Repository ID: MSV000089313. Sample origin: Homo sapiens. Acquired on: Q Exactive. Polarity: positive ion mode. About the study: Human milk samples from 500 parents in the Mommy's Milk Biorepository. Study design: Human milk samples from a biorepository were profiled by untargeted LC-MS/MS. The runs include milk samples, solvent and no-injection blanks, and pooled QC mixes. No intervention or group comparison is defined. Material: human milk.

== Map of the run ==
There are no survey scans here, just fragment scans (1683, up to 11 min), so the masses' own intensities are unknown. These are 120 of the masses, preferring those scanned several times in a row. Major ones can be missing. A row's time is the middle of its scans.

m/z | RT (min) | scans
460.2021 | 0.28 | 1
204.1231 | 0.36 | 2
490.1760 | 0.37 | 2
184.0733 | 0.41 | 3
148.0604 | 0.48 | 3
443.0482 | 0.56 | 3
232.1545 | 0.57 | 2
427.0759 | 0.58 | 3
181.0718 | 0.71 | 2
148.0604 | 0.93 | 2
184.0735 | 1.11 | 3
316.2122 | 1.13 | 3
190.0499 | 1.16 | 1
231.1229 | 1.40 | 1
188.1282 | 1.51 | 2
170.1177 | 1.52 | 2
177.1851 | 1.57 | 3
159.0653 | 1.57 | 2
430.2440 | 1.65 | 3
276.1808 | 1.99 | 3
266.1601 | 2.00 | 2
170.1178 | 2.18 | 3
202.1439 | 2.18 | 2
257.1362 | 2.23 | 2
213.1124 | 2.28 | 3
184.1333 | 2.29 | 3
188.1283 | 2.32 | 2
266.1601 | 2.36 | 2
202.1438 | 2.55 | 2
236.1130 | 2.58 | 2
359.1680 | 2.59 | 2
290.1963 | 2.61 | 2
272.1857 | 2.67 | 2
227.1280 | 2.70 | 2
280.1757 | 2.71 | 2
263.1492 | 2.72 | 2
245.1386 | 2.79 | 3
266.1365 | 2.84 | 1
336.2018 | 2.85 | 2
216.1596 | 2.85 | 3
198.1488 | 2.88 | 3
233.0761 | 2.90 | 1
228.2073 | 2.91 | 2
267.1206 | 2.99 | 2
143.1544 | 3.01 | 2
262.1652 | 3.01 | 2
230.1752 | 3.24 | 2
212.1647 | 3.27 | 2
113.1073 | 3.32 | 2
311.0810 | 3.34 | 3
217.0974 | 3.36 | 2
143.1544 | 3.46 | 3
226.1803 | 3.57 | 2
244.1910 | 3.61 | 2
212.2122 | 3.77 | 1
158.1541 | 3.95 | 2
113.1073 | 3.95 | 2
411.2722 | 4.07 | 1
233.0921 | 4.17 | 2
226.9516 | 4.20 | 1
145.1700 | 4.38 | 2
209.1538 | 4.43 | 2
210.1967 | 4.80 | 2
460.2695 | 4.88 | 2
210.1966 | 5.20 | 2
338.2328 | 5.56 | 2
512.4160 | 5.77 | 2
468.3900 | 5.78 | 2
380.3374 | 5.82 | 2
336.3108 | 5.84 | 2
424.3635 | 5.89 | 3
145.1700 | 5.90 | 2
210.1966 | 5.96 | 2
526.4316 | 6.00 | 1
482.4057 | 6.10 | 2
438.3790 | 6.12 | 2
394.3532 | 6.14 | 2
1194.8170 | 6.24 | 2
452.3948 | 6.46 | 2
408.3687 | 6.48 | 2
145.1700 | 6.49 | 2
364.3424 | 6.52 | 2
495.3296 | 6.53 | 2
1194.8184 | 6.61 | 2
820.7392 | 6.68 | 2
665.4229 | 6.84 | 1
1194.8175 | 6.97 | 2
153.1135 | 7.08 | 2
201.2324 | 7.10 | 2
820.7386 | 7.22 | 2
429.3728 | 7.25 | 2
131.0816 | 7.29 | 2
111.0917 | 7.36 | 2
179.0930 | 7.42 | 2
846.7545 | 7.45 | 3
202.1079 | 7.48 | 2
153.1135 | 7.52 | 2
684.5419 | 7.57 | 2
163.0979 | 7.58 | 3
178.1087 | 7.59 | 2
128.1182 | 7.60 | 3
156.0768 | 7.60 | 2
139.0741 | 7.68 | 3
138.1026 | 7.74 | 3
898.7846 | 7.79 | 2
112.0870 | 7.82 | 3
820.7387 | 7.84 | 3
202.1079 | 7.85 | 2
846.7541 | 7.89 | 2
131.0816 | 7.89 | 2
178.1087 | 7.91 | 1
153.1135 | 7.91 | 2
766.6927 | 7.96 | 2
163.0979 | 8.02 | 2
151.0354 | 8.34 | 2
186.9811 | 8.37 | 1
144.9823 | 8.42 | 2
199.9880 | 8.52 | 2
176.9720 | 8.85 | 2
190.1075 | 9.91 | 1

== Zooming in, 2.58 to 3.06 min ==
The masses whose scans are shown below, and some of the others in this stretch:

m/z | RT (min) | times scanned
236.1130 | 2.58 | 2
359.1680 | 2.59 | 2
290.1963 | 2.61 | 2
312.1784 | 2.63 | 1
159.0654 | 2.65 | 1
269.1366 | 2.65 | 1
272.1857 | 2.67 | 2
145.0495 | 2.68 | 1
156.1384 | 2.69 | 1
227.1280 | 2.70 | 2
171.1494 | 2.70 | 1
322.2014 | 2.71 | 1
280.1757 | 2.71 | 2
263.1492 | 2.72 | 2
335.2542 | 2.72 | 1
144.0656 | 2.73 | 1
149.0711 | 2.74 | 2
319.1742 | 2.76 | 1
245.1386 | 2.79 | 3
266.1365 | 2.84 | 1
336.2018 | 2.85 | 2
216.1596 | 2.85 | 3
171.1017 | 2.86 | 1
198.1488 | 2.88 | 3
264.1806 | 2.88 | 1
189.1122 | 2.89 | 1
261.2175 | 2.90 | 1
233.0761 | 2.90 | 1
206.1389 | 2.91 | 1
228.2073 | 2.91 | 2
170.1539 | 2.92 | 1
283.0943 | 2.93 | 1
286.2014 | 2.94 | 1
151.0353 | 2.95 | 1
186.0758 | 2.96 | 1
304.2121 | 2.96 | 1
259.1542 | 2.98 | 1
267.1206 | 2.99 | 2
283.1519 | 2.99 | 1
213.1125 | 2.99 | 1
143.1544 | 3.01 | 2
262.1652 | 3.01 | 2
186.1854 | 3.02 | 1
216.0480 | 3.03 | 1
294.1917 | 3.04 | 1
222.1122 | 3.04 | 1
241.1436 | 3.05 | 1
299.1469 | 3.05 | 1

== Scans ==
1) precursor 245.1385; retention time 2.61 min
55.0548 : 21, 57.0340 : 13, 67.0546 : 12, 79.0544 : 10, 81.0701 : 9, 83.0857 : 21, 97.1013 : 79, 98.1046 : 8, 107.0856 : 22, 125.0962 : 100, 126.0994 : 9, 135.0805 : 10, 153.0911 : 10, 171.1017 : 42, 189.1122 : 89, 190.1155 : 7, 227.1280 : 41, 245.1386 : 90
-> Ion formula C12H21O5+; adduct and structure open. Estimated probability 0.99.
Fragment ions:
- 55.0548 C4H7+
- 57.0340 C3H5O+
- 67.0546 C5H7+
- 79.0544 C6H7+
- 81.0701 C6H9+
- 83.0857 C6H11+
- 97.1013 C7H13+
- 107.0856 C8H11+
- 125.0962 C8H13O+
- 135.0805 C9H11O+
- 153.0911 C9H13O2+ (loss of C3H8O3)
- 171.1017 C9H15O3+ (loss of C3H6O2)
- 189.1122 C9H17O4+ (loss of C3H4O)
- 227.1280 C12H19O4+ (loss of H2O)
- 245.1386 C12H21O5+ precursor

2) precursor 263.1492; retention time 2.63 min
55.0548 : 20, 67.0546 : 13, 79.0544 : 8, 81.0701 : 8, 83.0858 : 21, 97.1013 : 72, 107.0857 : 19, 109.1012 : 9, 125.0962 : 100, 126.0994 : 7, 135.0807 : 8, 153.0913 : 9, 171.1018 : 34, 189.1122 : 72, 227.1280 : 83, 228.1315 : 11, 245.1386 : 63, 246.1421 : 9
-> Level 3: C12H22O6 | [M+H]+ | MG 9:1;O2 or isomer. Compound class: monoacylglycerol.
Fragment ions:
- 55.0548 C4H7+
- 67.0546 C5H7+
- 79.0544 C6H7+
- 81.0701 C6H9+
- 83.0858 C6H11+
- 97.1013 C7H13+
- 107.0857 C8H11+
- 109.1012 C8H13+
- 125.0962 C8H13O+
- 135.0807 C9H11O+
- 153.0913 C9H13O2+
- 171.1018 C9H15O3+ (loss of C3H8O3)
- 189.1122 C9H17O4+ (loss of C3H6O2)
- 227.1280 C12H19O4+ (loss of 2 H2O)
- 245.1386 C12H21O5+ (loss of H2O)

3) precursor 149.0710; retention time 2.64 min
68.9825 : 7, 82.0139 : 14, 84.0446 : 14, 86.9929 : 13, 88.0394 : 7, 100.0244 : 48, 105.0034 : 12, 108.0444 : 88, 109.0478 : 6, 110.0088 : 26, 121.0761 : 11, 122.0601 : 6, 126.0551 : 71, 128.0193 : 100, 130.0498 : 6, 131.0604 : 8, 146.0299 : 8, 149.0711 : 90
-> Best ion formula, uncertain: C8H9N2O+. This scan alone may not settle the call. Some main peaks are unassigned, so the spectrum may be mixed.

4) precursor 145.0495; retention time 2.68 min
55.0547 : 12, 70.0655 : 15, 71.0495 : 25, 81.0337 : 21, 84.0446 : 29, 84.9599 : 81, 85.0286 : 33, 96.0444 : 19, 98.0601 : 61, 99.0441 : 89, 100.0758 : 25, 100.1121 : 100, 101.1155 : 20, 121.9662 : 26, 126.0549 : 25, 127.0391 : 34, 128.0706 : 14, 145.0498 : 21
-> Neutral losses: H2O to 127.0391, CH2O2 to 99.0441, C2H4O2 to 85.0286, C2H2O3 to 71.0495. Low-mass fragments fit 127.0391 C6H7O3+, 99.0441 C5H7O2+, 96.0444 C5H6NO+, 85.0286 C4H5O2+, 84.0446 C4H6NO+, 81.0337 C5H5O+, 71.0495 C4H7O+, 55.0547 C4H7+.

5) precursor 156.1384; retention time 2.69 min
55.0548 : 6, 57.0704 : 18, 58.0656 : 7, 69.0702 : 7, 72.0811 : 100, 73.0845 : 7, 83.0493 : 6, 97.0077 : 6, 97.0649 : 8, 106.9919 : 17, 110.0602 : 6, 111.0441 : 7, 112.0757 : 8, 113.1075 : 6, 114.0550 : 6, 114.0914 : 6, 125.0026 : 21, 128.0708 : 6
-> Ion formula C9H18NO+; adduct and structure open. May be an in-source fragment. Estimated probability 1.00.
Fragment ions:
- 55.0548 C4H7+
- 57.0704 C4H9+ (loss of C5H9NO)
- 58.0656 C3H8N+ (loss of C6H10O)
- 69.0702 C5H9+ (loss of C4H9NO)
- 72.0811 C4H10N+ (loss of C5H8O)
- 83.0493 C5H7O+ (loss of C4H11N)
- 97.0649 C6H9O+ (loss of C3H9N)
- 112.0757 C6H10NO+ (loss of C3H8)
- 114.0914 C6H12NO+ (loss of C3H6)

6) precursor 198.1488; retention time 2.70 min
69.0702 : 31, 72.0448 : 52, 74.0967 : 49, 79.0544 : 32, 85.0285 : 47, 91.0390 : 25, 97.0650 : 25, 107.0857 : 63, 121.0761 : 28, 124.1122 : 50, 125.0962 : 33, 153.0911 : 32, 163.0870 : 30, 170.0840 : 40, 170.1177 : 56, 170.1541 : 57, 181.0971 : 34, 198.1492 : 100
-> Best ion formula, uncertain: C11H20NO2+. Estimated probability 0.83.
Fragment ions:
- 69.0702 C5H9+
- 72.0448 C3H6NO+
- 74.0967 C4H12N+
- 79.0544 C6H7+
- 85.0285 C4H5O2+
- 97.0650 C6H9O+
- 107.0857 C8H11+ (loss of C3H9NO2)
- 124.1122 C8H14N+ (loss of C3H6O2)
- 125.0962 C8H13O+ (loss of C3H7NO)
- 153.0911 C9H13O2+ (loss of C2H7N)
- 170.1177 C9H16NO2+ (loss of C2H4)
- 170.1541 C10H20NO+ (loss of CO)
- 198.1492 C11H20NO2+ precursor

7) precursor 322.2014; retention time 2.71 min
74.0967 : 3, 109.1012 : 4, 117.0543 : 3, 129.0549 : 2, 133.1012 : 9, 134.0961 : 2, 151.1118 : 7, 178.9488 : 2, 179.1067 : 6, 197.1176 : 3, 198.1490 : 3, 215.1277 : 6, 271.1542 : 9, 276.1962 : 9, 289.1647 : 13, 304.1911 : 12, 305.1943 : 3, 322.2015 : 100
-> Best ion formula, uncertain: C18H28NO4+. Estimated probability 0.82.
Possible structures for C18H27NO4 [M+H]+ (probability):
- Croomine, CC1CC(C2CCC3N2CCCCC32CC(C)C(=O)O2)OC1=O, p=0.13
- not listed, p=0.87
Fragment ions:
- 74.0967 C4H12N+
- 109.1012 C8H13+
- 117.0543 C5H9O3+
- 129.0549 C6H9O3+
- 133.1012 C10H13+
- 134.0961 C9H12N+
- 151.1118 C10H15O+
- 179.1067 C11H15O2+
- 197.1176 C11H17O3+
- 198.1490 C11H20NO2+
- 215.1277 C11H19O4+
- 276.1962 C17H26NO2+ (loss of CH2O2)
- 304.1911 C18H26NO3+ (loss of H2O)
- 322.2015 C18H28NO4+ precursor

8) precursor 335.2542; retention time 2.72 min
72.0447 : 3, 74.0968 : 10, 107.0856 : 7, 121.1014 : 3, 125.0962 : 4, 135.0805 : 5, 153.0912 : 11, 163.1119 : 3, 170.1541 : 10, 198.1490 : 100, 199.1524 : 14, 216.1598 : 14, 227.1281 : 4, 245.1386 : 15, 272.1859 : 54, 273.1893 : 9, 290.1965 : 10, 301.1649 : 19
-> Neutral losses: C2H7N to 290.1965. Low-mass fragments fit 170.1541 C10H20NO+, 135.0805 C9H11O+, 107.0856 C8H11+, 74.0968 C4H12N+.

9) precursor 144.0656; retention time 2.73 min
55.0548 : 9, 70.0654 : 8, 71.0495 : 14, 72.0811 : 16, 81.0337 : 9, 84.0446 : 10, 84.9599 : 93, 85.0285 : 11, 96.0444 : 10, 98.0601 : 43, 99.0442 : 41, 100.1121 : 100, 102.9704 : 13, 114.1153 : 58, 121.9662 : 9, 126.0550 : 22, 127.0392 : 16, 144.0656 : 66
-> Ion formula C6H10NO3+; adduct and structure open. Some main peaks are unassigned, so the spectrum may be mixed.

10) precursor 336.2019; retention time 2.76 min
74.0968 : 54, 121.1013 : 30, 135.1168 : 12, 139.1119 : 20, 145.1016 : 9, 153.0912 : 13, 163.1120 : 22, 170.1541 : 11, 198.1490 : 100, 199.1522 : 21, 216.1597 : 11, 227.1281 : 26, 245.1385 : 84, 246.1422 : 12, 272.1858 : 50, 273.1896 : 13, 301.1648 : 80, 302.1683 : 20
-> Ion formula C15H30NO7+; adduct and structure open. Estimated probability 0.92.
Fragment ions:
- 121.1013 C9H13+
- 135.1168 C10H15+
- 139.1119 C9H15O+
- 145.1016 C11H13+
- 153.0912 C9H13O2+
- 163.1120 C11H15O+
- 170.1541 C10H20NO+
- 198.1490 C11H20NO2+
- 216.1597 C11H22NO3+
- 227.1281 C12H19O4+
- 245.1385 C12H21O5+ (loss of C3H9NO2)
- 272.1858 C14H26NO4+ (loss of CH2O2 + H2O)
- 301.1648 C15H25O6+ (loss of H2O + NH3)

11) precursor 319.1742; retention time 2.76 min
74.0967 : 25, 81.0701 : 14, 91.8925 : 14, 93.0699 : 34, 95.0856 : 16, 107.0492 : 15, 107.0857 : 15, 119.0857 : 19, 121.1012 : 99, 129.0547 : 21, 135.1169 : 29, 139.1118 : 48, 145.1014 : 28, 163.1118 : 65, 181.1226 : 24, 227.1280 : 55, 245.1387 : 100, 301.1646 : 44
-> Likely formula C15H26O7 ([M+H]+, ion C15H27O7+). Estimated probability 0.95.
Fragment ions:
- 81.0701 C6H9+
- 93.0699 C7H9+
- 95.0856 C7H11+
- 107.0492 C7H7O+
- 107.0857 C8H11+
- 119.0857 C9H11+
- 121.1012 C9H13+
- 129.0547 C6H9O3+
- 135.1169 C10H15+
- 139.1118 C9H15O+
- 145.1014 C11H13+
- 163.1118 C11H15O+
- 181.1226 C11H17O2+
- 227.1280 C12H19O4+ (loss of C3H8O3)
- 245.1387 C12H21O5+ (loss of C3H6O2)
- 301.1646 C15H25O6+ (loss of H2O)

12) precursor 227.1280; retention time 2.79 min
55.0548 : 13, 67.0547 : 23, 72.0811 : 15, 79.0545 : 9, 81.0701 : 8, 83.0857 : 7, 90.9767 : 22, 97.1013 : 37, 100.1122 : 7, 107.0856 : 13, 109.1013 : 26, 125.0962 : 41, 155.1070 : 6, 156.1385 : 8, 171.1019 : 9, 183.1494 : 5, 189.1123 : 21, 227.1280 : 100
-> Appears at about the same time as scan 2, and the two masses fit one molecule, C12H22O6, as [M+H]+ there and [M+H-2H2O]+ here. So this ion is probably C12H19O4+.
Fragment ions:
- 55.0548 C4H7+
- 67.0547 C5H7+
- 79.0545 C6H7+
- 81.0701 C6H9+
- 83.0857 C6H11+
- 97.1013 C7H13+
- 107.0856 C8H11+
- 109.1013 C8H13+
- 125.0962 C8H13O+
- 155.1070 C9H15O2+ (loss of C3H4O2)
- 171.1019 C9H15O3+ (loss of C3H4O)
- 189.1123 C9H17O4+ (loss of C3H2)
- 227.1280 C12H19O4+ precursor

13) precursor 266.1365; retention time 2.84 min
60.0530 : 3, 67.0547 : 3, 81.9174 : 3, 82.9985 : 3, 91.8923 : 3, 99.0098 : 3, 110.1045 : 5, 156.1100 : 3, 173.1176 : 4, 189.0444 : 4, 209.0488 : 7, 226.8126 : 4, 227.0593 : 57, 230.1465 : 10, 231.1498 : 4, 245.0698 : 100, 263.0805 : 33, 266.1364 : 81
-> Ion formula C12H21NNaO4+; adduct and structure open. This ion alone may not settle the call. Some main peaks are unassigned, so the spectrum may be mixed.

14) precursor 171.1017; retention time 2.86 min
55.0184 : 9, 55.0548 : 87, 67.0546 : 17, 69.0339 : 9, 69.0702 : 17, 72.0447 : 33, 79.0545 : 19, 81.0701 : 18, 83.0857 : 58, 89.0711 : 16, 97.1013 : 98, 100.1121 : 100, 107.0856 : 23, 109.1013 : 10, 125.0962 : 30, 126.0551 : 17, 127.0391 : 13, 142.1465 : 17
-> Likely formula C9H14O3 ([M+H]+, ion C9H15O3+). Estimated probability 0.76.
Fragment ions:
- 55.0184 C3H3O+
- 55.0548 C4H7+
- 67.0546 C5H7+
- 69.0339 C4H5O+
- 69.0702 C5H9+
- 79.0545 C6H7+ (loss of C3H8O3)
- 81.0701 C6H9+ (loss of C3H6O3)
- 83.0857 C6H11+ (loss of C3H4O3)
- 97.1013 C7H13+ (loss of C2H2O3)
- 107.0856 C8H11+ (loss of CH2O2 + H2O)
- 109.1013 C8H13+ (loss of CH2O3)
- 125.0962 C8H13O+ (loss of CH2O2)
- 127.0391 C6H7O3+ (loss of C3H8)

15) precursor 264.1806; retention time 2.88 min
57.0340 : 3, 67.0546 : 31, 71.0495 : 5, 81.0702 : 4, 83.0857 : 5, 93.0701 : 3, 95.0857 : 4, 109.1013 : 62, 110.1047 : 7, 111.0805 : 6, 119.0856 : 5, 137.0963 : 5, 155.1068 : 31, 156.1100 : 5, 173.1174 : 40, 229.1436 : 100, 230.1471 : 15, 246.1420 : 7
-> A weak lead: MG 9:1;O, C12H22O5, [M+NH4]+. Estimated probability 0.55.
Fragment ions:
- 67.0546 C5H7+
- 71.0495 C4H7O+
- 83.0857 C6H11+
- 109.1013 C8H13+
- 111.0805 C7H11O+
- 119.0856 C9H11+
- 137.0963 C9H13O+
- 155.1068 C9H15O2+
- 173.1174 C9H17O3+ (loss of C3H9NO2)
- 229.1436 C12H21O4+ (loss of H2O + NH3)

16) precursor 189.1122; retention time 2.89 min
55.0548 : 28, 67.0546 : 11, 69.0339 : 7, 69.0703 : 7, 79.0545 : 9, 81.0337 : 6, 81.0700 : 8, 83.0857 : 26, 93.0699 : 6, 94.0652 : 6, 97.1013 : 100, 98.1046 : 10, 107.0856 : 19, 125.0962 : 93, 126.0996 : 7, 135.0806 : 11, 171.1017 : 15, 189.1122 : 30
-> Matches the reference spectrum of Azelaic acid. Formula C9H16O4, ion [M+H]+, structure O=C(O)CCCCCCCC(=O)O. Lipid shorthand: FA 9:1;O2.
Fragment ions:
- 55.0548 C4H7+
- 67.0546 C5H7+
- 69.0339 C4H5O+
- 69.0703 C5H9+
- 79.0545 C6H7+
- 81.0700 C6H9+
- 83.0857 C6H11+
- 93.0699 C7H9+
- 97.1013 C7H13+ (loss of C2H4O4)
- 107.0856 C8H11+
- 125.0962 C8H13O+ (loss of CH2O2 + H2O)
- 135.0806 C9H11O+ (loss of 3 H2O)
- 171.1017 C9H15O3+ (loss of H2O)
- 189.1122 C9H17O4+ precursor

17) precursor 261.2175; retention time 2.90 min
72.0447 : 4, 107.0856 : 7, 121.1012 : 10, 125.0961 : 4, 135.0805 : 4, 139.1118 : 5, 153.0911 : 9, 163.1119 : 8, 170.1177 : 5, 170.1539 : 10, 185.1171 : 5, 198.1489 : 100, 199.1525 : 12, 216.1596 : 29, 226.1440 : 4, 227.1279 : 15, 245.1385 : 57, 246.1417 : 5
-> Neutral losses: C2H7N to 216.1596, C3H9NO2 to 170.1539. Low-mass fragments fit 170.1539 C10H20NO+, 139.1118 C9H15O+.

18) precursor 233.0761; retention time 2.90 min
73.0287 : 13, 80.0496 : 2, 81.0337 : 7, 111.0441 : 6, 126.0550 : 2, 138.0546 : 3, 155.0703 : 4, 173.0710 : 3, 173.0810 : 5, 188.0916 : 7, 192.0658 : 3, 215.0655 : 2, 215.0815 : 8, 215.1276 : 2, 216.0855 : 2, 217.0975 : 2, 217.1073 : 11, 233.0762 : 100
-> Elutes with scan 16, and together they fit one molecule, C9H16O4, as [M+H]+ there and [M+2Na-H]+ here. From this scan alone: Neutral losses: H2O to 215.0655. Low-mass fragments fit 155.0703 C8H11O3+, 126.0550 C6H8NO2+, 81.0337 C5H5O+, 80.0496 C5H6N+, 73.0287 C3H5O2+.

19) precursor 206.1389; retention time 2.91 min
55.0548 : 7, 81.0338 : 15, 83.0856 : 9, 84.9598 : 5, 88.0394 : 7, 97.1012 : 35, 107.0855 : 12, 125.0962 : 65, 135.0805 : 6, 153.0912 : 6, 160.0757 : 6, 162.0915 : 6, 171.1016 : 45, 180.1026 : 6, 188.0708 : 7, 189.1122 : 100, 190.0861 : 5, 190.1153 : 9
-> Elutes with scan 16, and together they fit one molecule, C9H16O4, as [M+H]+ there and [M+NH4]+ here. So this ion is probably C9H20NO4+.
Fragment ions:
- 55.0548 C4H7+
- 81.0338 C5H5O+
- 83.0856 C6H11+
- 97.1012 C7H13+
- 107.0855 C8H11+
- 125.0962 C8H13O+
- 135.0805 C9H11O+
- 153.0912 C9H13O2+ (loss of 2 H2O + NH3)
- 171.1016 C9H15O3+ (loss of H2O + NH3)
- 189.1122 C9H17O4+ (loss of NH3)

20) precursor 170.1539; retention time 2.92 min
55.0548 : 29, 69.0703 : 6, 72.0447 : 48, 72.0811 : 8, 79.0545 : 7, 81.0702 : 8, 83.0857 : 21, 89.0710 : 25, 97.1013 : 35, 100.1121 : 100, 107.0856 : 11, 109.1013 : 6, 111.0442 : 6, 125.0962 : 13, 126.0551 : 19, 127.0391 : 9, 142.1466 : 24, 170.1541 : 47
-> Ion formula C10H20NO+; adduct and structure open. May be an in-source fragment. Estimated probability 1.00.
Fragment ions:
- 55.0548 C4H7+
- 69.0703 C5H9+
- 72.0447 C3H6NO+ (loss of C7H14)
- 72.0811 C4H10N+ (loss of C6H10O)
- 79.0545 C6H7+
- 81.0702 C6H9+ (loss of C4H11NO)
- 83.0857 C6H11+ (loss of C4H9NO)
- 97.1013 C7H13+ (loss of C3H7NO)
- 100.1121 C6H14N+ (loss of C4H6O)
- 107.0856 C8H11+
- 109.1013 C8H13+ (loss of C2H7NO)
- 125.0962 C8H13O+ (loss of C2H7N)
- 170.1541 C10H20NO+ precursor

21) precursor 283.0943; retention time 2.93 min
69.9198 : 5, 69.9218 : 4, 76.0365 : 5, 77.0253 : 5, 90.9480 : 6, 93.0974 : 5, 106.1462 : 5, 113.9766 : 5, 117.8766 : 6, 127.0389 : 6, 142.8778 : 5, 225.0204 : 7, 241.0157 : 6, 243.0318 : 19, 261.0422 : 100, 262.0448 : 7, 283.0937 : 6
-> Ion formula C12H20KO5+; adduct and structure open. This ion alone may not settle the call. Some main peaks are unassigned, so the spectrum may be mixed.

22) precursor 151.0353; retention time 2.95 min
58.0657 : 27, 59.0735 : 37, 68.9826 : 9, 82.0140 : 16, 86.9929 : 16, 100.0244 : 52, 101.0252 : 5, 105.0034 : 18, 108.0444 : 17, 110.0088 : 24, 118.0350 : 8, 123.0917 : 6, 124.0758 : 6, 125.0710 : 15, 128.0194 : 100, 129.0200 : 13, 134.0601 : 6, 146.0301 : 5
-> Probably not a sample metabolite as such: magnesium adduct ion, MgC5H7N2O2+. This scan alone may not settle the call. Estimated probability 0.77.

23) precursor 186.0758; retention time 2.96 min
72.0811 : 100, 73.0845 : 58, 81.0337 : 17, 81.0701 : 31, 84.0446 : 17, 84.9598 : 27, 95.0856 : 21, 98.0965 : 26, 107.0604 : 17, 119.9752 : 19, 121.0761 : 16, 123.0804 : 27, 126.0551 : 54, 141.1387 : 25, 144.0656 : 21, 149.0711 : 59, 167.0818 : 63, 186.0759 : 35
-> Best ion formula, uncertain: C8H12NO4+. The call may need more than this one scan.

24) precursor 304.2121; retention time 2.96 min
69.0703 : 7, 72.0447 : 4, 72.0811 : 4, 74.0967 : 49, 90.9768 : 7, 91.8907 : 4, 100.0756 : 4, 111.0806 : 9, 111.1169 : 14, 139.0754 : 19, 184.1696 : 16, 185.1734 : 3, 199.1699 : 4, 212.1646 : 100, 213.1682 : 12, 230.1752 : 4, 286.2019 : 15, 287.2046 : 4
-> Likely formula C15H29NO5 ([M+H]+, ion C15H30NO5+). Estimated probability 0.98. Likely class: Fatty Acyls.
Possible structures for C15H29NO5 [M+H]+ (probability):
- CCN(CC)C(=O)CCCCCCC(=O)OCC(O)CO (in silico), p=0.11
- not listed, p=0.89
Fragment ions:
- 69.0703 C5H9+
- 74.0967 C4H12N+
- 100.0756 C5H10NO+
- 111.0806 C7H11O+
- 111.1169 C8H15+
- 139.0754 C8H11O2+
- 184.1696 C11H22NO+
- 199.1699 C12H23O2+
- 212.1646 C12H22NO2+ (loss of C3H8O3)
- 230.1752 C12H24NO3+ (loss of C3H6O2)
- 286.2019 C15H28NO4+ (loss of H2O)

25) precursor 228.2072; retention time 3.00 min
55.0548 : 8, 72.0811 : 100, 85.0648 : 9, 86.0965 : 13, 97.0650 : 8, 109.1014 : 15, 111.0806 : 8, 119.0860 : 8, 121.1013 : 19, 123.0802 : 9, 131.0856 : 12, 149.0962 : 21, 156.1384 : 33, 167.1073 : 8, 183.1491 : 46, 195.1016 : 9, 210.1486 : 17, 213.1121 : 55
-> Ion formula C12H26N3O+; adduct and structure open. This scan alone may not settle the call. Estimated probability 0.94.
Fragment ions:
- 55.0548 C4H7+
- 72.0811 C4H10N+
- 85.0648 C5H9O+
- 86.0965 C5H12N+
- 97.0650 C6H9O+
- 109.1014 C8H13+
- 111.0806 C7H11O+
- 119.0860 C9H11+
- 121.1013 C9H13+
- 123.0802 C8H11O+
- 156.1384 C9H18NO+ (loss of C3H8N2)
- 183.1491 C10H19N2O+ (loss of C2H7N)

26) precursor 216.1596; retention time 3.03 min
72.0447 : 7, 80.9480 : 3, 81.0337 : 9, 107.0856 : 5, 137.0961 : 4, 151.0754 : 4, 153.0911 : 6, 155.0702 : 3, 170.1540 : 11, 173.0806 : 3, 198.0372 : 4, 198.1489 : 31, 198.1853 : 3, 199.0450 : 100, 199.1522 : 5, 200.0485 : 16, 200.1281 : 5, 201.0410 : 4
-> Likely formula C11H21NO3 ([M+H]+, ion C11H22NO3+). Some main peaks are unassigned, so the spectrum may be mixed.

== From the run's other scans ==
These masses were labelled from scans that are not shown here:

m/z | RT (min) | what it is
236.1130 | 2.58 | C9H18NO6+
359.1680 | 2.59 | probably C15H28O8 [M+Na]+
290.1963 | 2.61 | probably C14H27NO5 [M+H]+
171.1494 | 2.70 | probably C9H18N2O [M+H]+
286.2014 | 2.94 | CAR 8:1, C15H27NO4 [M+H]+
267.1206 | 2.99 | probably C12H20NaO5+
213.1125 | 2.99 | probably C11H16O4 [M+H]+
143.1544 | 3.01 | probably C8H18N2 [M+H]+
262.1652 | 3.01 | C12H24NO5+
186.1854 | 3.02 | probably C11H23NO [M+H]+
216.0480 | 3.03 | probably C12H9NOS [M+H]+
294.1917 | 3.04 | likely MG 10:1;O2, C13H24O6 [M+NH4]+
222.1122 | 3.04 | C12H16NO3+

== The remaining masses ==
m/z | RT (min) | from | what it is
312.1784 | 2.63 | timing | probably [M+Na]+ of the molecule that gives 290.1963 (C14H27NO5)
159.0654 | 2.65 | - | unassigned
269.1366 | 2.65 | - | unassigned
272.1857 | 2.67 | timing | probably [M+H-H2O]+ of the molecule that gives 290.1963 (C14H27NO5)
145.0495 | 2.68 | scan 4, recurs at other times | unassigned (perhaps background, or a peak's tail)
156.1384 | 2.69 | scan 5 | C9H18NO+
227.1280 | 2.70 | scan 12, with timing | probably [M+H-2H2O]+ of the molecule that gives 263.1492 (tentatively MG 9:1;O2 or an isomer)
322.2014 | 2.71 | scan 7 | tentatively C18H28NO4+
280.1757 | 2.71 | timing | probably [M+NH4]+ of the molecule that gives 263.1492 (tentatively MG 9:1;O2 or an isomer)
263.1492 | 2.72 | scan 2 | tentatively MG 9:1;O2 or an isomer, C12H22O6 [M+H]+
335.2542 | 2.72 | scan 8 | unassigned
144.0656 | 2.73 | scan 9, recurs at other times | probably C6H10NO3+ (the spectrum may be mixed) (perhaps background, or a peak's tail)
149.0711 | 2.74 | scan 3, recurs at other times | tentatively C8H9N2O+ (the spectrum may be mixed) (perhaps background, or a peak's tail)
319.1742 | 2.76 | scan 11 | probably C15H26O7 [M+H]+
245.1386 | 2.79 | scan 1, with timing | probably [M+H-H2O]+ of the molecule that gives 263.1492 (tentatively MG 9:1;O2 or an isomer)
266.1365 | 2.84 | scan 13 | probably C12H21NNaO4+ (the spectrum may be mixed)
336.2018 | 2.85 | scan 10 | C15H30NO7+
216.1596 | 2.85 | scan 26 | probably C11H21NO3 [M+H]+ (the spectrum may be mixed)
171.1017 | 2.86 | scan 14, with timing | probably [M+H-H2O]+ of the molecule that gives 189.1122 (putatively Azelaic acid)
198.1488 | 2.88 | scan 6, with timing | probably [M+H-H2O]+ of the molecule that gives 216.1596 (C11H21NO3)
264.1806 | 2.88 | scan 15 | tentatively MG 9:1;O, C12H22O5 [M+NH4]+
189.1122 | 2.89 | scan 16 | putatively Azelaic acid, C9H16O4 [M+H]+
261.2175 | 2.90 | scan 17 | unassigned
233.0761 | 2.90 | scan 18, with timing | probably [M+2Na-H]+ of the molecule that gives 189.1122 (putatively Azelaic acid)
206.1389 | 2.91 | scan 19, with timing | probably [M+NH4]+ of the molecule that gives 189.1122 (putatively Azelaic acid)
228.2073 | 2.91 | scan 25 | probably C12H26N3O+
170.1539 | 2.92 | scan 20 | C10H20NO+
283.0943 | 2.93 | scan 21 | probably C12H20KO5+ (the spectrum may be mixed)
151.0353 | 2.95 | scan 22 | probably a magnesium adduct ion
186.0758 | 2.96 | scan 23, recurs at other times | tentatively C8H12NO4+ (perhaps background, or a peak's tail)
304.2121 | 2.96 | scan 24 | probably C15H29NO5 [M+H]+
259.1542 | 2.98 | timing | probably [M+H-H2O]+ of the molecule that gives 294.1917 (likely MG 10:1;O2)
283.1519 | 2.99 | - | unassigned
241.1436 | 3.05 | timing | probably [M+H-2H2O]+ of the molecule that gives 294.1917 (likely MG 10:1;O2)
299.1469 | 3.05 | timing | probably [M+Na]+ of the molecule that gives 294.1917 (likely MG 10:1;O2)

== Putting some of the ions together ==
- At 2.61 min, 3 masses probably come from one molecule, C14H27NO5: 290.1963 [M+H]+, 312.1784 [M+Na]+ and 272.1857 [M+H-H2O]+.
- At 2.72 min, 4 masses probably come from one molecule, tentatively MG 9:1;O2 or an isomer (C12H22O6): 263.1492 [M+H]+, 280.1757 [M+NH4]+, 245.1386 [M+H-H2O]+ and 227.1280 [M+H-2H2O]+.
- At 2.85 min, 2 masses probably come from one molecule, C11H21NO3: 216.1596 [M+H]+ and 198.1488 [M+H-H2O]+.
- At 2.89 min, 4 masses probably come from one molecule, putatively Azelaic acid (C9H16O4): 189.1122 [M+H]+, 206.1389 [M+NH4]+, 171.1017 [M+H-H2O]+ and 233.0761 [M+2Na-H]+.
- At 3.04 min, 4 masses probably come from one molecule, likely MG 10:1;O2 (C13H24O6): 294.1917 [M+NH4]+, 299.1469 [M+Na]+, 259.1542 [M+H-H2O]+ and 241.1436 [M+H-2H2O]+.